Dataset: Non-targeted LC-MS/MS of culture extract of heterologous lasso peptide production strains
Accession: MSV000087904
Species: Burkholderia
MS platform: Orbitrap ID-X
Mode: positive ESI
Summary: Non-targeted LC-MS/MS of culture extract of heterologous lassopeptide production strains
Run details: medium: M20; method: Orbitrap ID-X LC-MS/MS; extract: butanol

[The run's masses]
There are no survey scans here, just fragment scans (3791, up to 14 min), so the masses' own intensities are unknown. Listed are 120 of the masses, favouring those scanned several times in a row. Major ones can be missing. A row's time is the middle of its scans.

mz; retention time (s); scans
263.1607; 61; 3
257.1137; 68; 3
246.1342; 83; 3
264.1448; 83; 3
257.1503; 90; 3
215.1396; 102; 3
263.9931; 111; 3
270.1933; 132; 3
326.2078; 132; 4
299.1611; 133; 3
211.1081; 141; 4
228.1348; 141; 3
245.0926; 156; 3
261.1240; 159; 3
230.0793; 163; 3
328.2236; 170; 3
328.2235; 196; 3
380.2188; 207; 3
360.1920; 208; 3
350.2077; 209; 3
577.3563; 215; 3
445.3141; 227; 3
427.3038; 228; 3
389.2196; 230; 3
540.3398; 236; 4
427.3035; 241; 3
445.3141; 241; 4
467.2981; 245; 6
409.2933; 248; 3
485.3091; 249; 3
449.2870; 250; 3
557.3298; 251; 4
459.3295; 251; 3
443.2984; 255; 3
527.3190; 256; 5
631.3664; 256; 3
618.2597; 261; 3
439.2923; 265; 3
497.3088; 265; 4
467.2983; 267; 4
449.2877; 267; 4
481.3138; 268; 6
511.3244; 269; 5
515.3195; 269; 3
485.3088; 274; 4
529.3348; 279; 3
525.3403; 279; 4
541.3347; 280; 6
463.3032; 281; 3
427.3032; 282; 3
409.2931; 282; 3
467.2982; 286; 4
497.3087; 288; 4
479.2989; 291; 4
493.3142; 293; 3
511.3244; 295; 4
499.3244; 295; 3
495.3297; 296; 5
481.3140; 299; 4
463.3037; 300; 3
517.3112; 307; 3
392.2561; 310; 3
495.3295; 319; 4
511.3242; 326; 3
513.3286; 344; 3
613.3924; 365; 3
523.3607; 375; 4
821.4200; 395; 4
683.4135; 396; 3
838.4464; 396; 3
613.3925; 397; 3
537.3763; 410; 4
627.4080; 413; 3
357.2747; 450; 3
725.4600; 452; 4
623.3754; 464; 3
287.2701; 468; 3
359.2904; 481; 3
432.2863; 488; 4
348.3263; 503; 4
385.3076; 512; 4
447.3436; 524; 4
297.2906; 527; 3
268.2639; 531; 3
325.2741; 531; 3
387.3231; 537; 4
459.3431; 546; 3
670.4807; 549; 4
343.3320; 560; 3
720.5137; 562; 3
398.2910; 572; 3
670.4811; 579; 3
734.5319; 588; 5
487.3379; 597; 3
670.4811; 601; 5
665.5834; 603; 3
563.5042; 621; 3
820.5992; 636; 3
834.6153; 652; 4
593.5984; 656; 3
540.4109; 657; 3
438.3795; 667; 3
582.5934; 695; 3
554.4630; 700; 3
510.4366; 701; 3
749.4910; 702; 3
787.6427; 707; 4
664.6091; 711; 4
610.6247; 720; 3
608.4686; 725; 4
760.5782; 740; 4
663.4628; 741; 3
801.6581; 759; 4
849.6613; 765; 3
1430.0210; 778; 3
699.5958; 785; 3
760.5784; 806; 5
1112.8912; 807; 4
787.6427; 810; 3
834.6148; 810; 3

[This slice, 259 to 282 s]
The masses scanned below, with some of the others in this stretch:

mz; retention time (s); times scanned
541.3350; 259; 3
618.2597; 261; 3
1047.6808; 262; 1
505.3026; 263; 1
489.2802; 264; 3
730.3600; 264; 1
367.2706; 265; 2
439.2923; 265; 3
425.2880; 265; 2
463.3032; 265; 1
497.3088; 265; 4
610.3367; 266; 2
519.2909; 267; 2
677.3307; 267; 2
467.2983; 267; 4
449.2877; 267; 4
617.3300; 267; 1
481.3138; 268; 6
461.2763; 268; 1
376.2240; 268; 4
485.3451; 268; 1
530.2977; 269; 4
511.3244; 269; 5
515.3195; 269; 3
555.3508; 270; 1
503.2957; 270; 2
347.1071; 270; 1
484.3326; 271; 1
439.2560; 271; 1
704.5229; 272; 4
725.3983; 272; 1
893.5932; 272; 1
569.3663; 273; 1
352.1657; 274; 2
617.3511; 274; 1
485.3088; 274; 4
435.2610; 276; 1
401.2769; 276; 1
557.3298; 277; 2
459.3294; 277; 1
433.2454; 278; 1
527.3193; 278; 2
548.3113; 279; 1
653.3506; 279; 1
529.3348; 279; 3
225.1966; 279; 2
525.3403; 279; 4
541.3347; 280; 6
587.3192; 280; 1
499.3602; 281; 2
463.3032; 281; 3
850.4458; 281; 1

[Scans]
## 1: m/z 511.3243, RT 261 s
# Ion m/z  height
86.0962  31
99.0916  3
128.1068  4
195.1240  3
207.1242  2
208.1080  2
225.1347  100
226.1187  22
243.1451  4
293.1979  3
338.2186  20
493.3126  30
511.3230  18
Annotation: Mass differences fit H2O to 493.3126. Assigned ions: 225.1347 C10H17N4O2+, 86.0962 C5H12N+. Tentative composition C24H43N6O6+. Class: Carboxylic acids and derivatives.

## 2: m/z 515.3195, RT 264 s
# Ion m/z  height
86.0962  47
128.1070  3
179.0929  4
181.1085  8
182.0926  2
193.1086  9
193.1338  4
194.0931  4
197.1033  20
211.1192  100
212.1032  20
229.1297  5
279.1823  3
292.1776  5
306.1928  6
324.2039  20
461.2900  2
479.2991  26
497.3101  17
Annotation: Mass differences fit 2 H2O to 479.2991. Tentative composition C23H43N6O7+. Another ion of the same compound would help confirm this.

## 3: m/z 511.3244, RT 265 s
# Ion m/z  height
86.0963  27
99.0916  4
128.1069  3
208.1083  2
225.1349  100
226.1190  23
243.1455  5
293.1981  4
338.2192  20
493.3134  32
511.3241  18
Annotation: Mass differences fit H2O to 493.3134. Fragments: 493.3134 C24H41N6O5+, 225.1349 C10H17N4O2+, 86.0963 C5H12N+. Tentative composition C24H43N6O6+.

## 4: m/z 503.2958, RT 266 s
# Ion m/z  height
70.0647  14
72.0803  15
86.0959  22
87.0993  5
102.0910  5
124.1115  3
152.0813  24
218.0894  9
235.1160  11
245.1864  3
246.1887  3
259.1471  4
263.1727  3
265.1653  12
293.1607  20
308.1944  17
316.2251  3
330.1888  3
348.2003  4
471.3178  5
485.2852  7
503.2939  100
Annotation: Mass differences fit H2O to 485.2852. Likely formula C23H40N6O5 ([M+Na]+, ion C23H40N6NaO5+). A better scan would help confirm this.

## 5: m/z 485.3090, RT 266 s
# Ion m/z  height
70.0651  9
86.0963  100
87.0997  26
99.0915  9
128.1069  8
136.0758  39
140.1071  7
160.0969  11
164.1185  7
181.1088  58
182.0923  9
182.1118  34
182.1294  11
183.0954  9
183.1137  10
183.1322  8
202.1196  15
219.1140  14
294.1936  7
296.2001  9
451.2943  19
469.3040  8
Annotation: Tentative composition C22H41N6O6+. This spectrum alone may not be enough to confirm it.

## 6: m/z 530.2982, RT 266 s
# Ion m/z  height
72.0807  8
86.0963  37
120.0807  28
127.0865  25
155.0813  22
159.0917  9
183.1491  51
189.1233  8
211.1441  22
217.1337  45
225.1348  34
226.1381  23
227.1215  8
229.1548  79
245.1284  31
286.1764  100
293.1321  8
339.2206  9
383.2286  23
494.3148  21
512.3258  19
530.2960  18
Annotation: Fragment formulas: 286.1764 C13H24N3O4+, 229.1548 C11H21N2O3+, 183.1491 C10H19N2O+. Tentative composition C27H40N5O6+.
Candidates for C27H39N5O6 [M+H]+, with the chance of each: CCC(C)C(NC(=O)C1CCCN1C(=O)C(Cc1ccccc1)NC(=O)C1CCCN1C(=O)CN)C(=O)O: 0.07; CC(C)CC(NC(=O)C1CCCN1C(=O)CNC(=O)C(Cc1ccccc1)NC(=O)C1CCCN1)C(=O)O (in silico): 0.05; CCC(C)C(NC(=O)C1CCCN1C(=O)CNC(=O)C1CCCN1C(=O)C(N)Cc1ccccc1)C(=O)O: 0.04; none of these: 0.84

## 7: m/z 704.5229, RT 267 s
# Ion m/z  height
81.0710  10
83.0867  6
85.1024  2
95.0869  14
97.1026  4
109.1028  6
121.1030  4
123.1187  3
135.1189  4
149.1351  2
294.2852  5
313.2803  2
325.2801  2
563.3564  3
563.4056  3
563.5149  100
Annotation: The ion is C38H75NO8P+. Class: Glycerophospholipids.

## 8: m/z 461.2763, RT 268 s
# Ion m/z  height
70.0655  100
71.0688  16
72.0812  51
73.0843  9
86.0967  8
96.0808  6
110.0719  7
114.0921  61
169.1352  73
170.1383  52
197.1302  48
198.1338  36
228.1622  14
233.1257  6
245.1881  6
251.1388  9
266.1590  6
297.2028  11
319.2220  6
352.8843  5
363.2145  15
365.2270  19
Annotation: Likely formula C22H38N4O5 ([M+Na]+, ion C22H38N4NaO5+). Another ion of the same compound would help confirm this.

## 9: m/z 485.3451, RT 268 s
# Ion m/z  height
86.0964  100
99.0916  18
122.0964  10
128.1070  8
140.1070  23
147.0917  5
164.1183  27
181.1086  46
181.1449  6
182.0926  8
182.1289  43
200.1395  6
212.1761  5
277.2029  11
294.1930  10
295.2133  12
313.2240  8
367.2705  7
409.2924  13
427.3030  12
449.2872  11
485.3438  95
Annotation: Assigned product ions: 182.1289 C9H16N3O+, 181.1086 C8H13N4O+, 164.1183 C9H14N3+, 140.1070 C8H14NO+, 99.0916 C5H11N2+, 86.0964 C5H12N+. Likely formula C23H44N6O5 ([M+H]+, ion C23H45N6O5+). Class: Carboxylic acids and derivatives.

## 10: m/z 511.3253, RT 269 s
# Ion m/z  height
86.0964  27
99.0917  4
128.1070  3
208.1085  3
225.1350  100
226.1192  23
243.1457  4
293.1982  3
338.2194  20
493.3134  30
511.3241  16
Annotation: Mass differences fit H2O to 493.3134. Peaks explained: 493.3134 C24H41N6O5+, 226.1192 C10H16N3O3+, 225.1350 C10H17N4O2+, 86.0964 C5H12N+. Tentative composition C24H43N6O6+.

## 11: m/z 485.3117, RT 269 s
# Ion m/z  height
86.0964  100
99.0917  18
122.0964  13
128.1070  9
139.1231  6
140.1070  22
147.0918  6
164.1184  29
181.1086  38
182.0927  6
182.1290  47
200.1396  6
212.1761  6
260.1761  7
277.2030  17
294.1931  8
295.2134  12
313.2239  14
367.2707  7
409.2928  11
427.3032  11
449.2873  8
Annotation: Fragments with one fitting formula: 164.1184 C9H14N3+, 140.1070 C8H14NO+, 122.0964 C8H12N+, 99.0917 C5H11N2+, 86.0964 C5H12N+. Formula: undetermined. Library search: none.

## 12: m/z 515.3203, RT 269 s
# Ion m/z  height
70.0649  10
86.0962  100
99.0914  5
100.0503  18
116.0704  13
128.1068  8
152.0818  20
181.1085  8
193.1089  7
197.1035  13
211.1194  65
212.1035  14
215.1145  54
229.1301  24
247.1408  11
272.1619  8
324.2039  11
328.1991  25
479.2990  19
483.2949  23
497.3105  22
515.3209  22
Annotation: Mass differences fit 2 H2O to 479.2990. Tentative composition C23H43N6O7+. Another ion of the same compound would help confirm this.

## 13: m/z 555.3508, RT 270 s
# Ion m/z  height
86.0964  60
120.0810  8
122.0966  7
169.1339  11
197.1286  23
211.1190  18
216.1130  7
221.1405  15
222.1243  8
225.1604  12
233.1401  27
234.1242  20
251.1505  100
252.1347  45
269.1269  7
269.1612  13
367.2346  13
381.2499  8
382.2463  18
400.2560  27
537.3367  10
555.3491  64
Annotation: Tentative composition C26H47N6O7+.

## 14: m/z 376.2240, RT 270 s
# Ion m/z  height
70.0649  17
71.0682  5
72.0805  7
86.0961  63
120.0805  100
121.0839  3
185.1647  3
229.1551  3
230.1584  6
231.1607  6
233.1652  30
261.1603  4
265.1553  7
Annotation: Assigned product ions: 233.1652 C14H21N2O+, 120.0805 C8H10N+, 86.0961 C5H12N+, 70.0649 C4H8N+. Tentative composition C20H30N3O4+.

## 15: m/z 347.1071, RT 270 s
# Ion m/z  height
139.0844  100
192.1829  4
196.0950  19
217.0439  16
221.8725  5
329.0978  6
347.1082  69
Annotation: Candidate ion formulas, none certain: C11H20N2NaO9+ 0.86. The first would be C11H20N2O9 as [M+Na]+. Assuming C11H20N2NaO9+: assigned product ions: 196.0950 C8H15NNaO3+, 139.0844 C5H12N2NaO+. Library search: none.

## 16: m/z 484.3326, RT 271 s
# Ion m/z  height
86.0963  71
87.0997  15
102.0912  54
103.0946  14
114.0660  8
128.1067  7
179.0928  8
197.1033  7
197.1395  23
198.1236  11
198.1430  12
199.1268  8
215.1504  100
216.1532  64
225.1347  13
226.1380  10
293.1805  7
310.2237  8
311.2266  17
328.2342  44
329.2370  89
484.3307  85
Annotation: Fragments with one fitting formula: 114.0660 C4H8N3O+, 102.0912 C5H12NO+, 86.0963 C5H12N+. Candidate ion formulas, none certain: C24H46N5O3S+ 0.27. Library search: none.

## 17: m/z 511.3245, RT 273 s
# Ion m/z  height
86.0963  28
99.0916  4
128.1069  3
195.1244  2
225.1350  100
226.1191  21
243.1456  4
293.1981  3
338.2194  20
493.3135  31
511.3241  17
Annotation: Mass differences fit H2O to 493.3135. Fragment formulas: 493.3135 C24H41N6O5+, 225.1350 C10H17N4O2+. Tentative composition C24H43N6O6+.

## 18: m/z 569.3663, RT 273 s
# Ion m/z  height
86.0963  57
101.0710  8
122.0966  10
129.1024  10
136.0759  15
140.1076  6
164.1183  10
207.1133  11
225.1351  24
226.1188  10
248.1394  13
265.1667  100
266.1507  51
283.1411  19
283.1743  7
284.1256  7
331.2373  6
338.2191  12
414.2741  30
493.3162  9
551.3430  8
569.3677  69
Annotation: Likely formula C27H48N6O7 ([M+H]+, ion C27H49N6O7+). A better scan would help confirm this.

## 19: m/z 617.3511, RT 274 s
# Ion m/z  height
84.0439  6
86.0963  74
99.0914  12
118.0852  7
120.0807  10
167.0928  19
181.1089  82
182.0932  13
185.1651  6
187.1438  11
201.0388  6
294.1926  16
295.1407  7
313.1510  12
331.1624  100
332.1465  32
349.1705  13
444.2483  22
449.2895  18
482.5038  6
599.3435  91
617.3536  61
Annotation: Fragments with one fitting formula: 167.0928 C7H11N4O+, 120.0807 C8H10N+, 99.0914 C5H11N2+, 86.0963 C5H12N+, 84.0439 C4H6NO+. Formula: undetermined. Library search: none.

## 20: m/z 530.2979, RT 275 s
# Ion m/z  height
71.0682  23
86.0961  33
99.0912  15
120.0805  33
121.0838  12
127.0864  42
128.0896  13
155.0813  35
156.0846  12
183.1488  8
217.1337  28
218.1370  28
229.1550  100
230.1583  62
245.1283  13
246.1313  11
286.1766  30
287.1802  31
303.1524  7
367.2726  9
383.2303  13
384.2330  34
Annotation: Fragments: 229.1550 C11H21N2O3+, 155.0813 C7H11N2O2+, 127.0864 C6H11N2O+. Tentative composition C27H40N5O6+.
Candidates for C27H39N5O6 [M+H]+, with the chance of each: CCC(C)C(NC(=O)C1CCCN1C(=O)C(Cc1ccccc1)NC(=O)C1CCCN1C(=O)CN)C(=O)O: 0.08; CC(C)CC(NC(=O)C1CCCN1C(=O)C(Cc1ccccc1)NC(=O)C1CCCN1C(=O)CN)C(=O)O: 0.04; CCC(C)C(NC(=O)C1CCCN1C(=O)CNC(=O)C1CCCN1C(=O)C(N)Cc1ccccc1)C(=O)O: 0.03; CC(C)CC(NC(=O)C1CCCN1C(=O)CNC(=O)C(Cc1ccccc1)NC(=O)C1CCCN1)C(=O)O (in silico): 0.03; none of these: 0.82

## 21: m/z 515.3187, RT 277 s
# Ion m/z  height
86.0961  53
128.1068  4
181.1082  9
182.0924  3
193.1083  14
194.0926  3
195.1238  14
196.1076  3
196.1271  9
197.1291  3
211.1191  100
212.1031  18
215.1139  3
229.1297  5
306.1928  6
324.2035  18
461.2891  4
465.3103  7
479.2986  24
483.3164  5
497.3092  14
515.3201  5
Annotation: Fragments with one fitting formula: 86.0961 C5H12N+. Formula: undetermined. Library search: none.

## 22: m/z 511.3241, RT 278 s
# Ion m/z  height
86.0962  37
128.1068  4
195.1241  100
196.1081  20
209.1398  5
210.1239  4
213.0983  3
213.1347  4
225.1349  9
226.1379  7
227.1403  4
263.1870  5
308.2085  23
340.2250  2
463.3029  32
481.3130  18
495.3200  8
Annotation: Mass differences fit CH2O to 481.3130. Tentative composition C24H43N6O6+. Class: Carboxylic acids and derivatives. A better scan would help confirm this.

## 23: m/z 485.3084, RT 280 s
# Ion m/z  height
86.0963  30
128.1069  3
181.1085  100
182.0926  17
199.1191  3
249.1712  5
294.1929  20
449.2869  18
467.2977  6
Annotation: Mass differences fit 2 H2O to 449.2869. Assigned ions: 467.2977 C22H39N6O5+, 449.2869 C22H37N6O4+, 294.1929 C14H24N5O2+, 182.0926 C8H12N3O2+, 181.1085 C8H13N4O+, 86.0963 C5H12N+. Tentative composition C22H41N6O6+.

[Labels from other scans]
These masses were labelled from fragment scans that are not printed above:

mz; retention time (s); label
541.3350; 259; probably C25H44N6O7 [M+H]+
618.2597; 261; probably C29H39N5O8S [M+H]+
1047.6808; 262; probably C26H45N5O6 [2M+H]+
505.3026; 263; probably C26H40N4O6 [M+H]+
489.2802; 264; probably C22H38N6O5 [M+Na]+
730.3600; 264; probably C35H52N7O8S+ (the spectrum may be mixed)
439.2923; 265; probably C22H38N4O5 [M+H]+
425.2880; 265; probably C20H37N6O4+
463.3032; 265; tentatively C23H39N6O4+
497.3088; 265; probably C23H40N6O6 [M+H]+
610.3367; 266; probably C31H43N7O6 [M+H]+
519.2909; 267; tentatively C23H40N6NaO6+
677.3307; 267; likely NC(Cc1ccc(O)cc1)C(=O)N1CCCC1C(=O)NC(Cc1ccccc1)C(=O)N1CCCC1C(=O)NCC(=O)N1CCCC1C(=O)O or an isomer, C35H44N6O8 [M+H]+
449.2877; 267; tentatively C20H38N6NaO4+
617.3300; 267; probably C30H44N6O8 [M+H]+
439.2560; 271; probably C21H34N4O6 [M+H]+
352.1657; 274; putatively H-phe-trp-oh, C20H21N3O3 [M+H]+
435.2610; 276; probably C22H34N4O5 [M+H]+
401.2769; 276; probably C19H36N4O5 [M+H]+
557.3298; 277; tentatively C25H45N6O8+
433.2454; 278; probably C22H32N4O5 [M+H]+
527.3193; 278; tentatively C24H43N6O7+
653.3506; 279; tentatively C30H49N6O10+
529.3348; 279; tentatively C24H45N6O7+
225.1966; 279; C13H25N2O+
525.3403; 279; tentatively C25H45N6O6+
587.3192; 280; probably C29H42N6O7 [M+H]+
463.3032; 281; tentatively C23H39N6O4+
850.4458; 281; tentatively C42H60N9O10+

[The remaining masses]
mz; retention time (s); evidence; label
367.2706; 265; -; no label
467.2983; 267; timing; probably [M+H]+ of the molecule that gives 489.2802 (C22H38N6O5)
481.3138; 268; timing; probably [M+H]+ of the molecule that gives 503.2957 (C23H40N6O5)
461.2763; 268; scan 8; probably C22H38N4O5 [M+Na]+
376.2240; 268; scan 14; tentatively C20H30N3O4+
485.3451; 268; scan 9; probably C23H44N6O5 [M+H]+
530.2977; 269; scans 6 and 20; tentatively C27H40N5O6+
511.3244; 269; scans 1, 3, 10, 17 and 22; tentatively C24H43N6O6+
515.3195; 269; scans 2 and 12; tentatively C23H43N6O7+
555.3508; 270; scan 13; tentatively C26H47N6O7+
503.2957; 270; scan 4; probably C23H40N6O5 [M+Na]+
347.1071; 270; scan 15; no label
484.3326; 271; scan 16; no label
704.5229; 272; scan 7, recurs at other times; C38H75NO8P+ (perhaps background, or a peak's tail)
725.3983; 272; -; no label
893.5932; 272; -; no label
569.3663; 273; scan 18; probably C27H48N6O7 [M+H]+
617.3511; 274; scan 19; no label
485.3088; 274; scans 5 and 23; tentatively C22H41N6O6+
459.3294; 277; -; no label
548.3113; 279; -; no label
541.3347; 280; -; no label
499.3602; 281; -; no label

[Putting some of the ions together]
- At 264 s, 2 masses probably come from one molecule, C22H38N6O5: 489.2802 [M+Na]+ and 467.2983 [M+H]+.
- At 270 s, 2 masses probably come from one molecule, C23H40N6O5: 503.2957 [M+Na]+ and 481.3138 [M+H]+.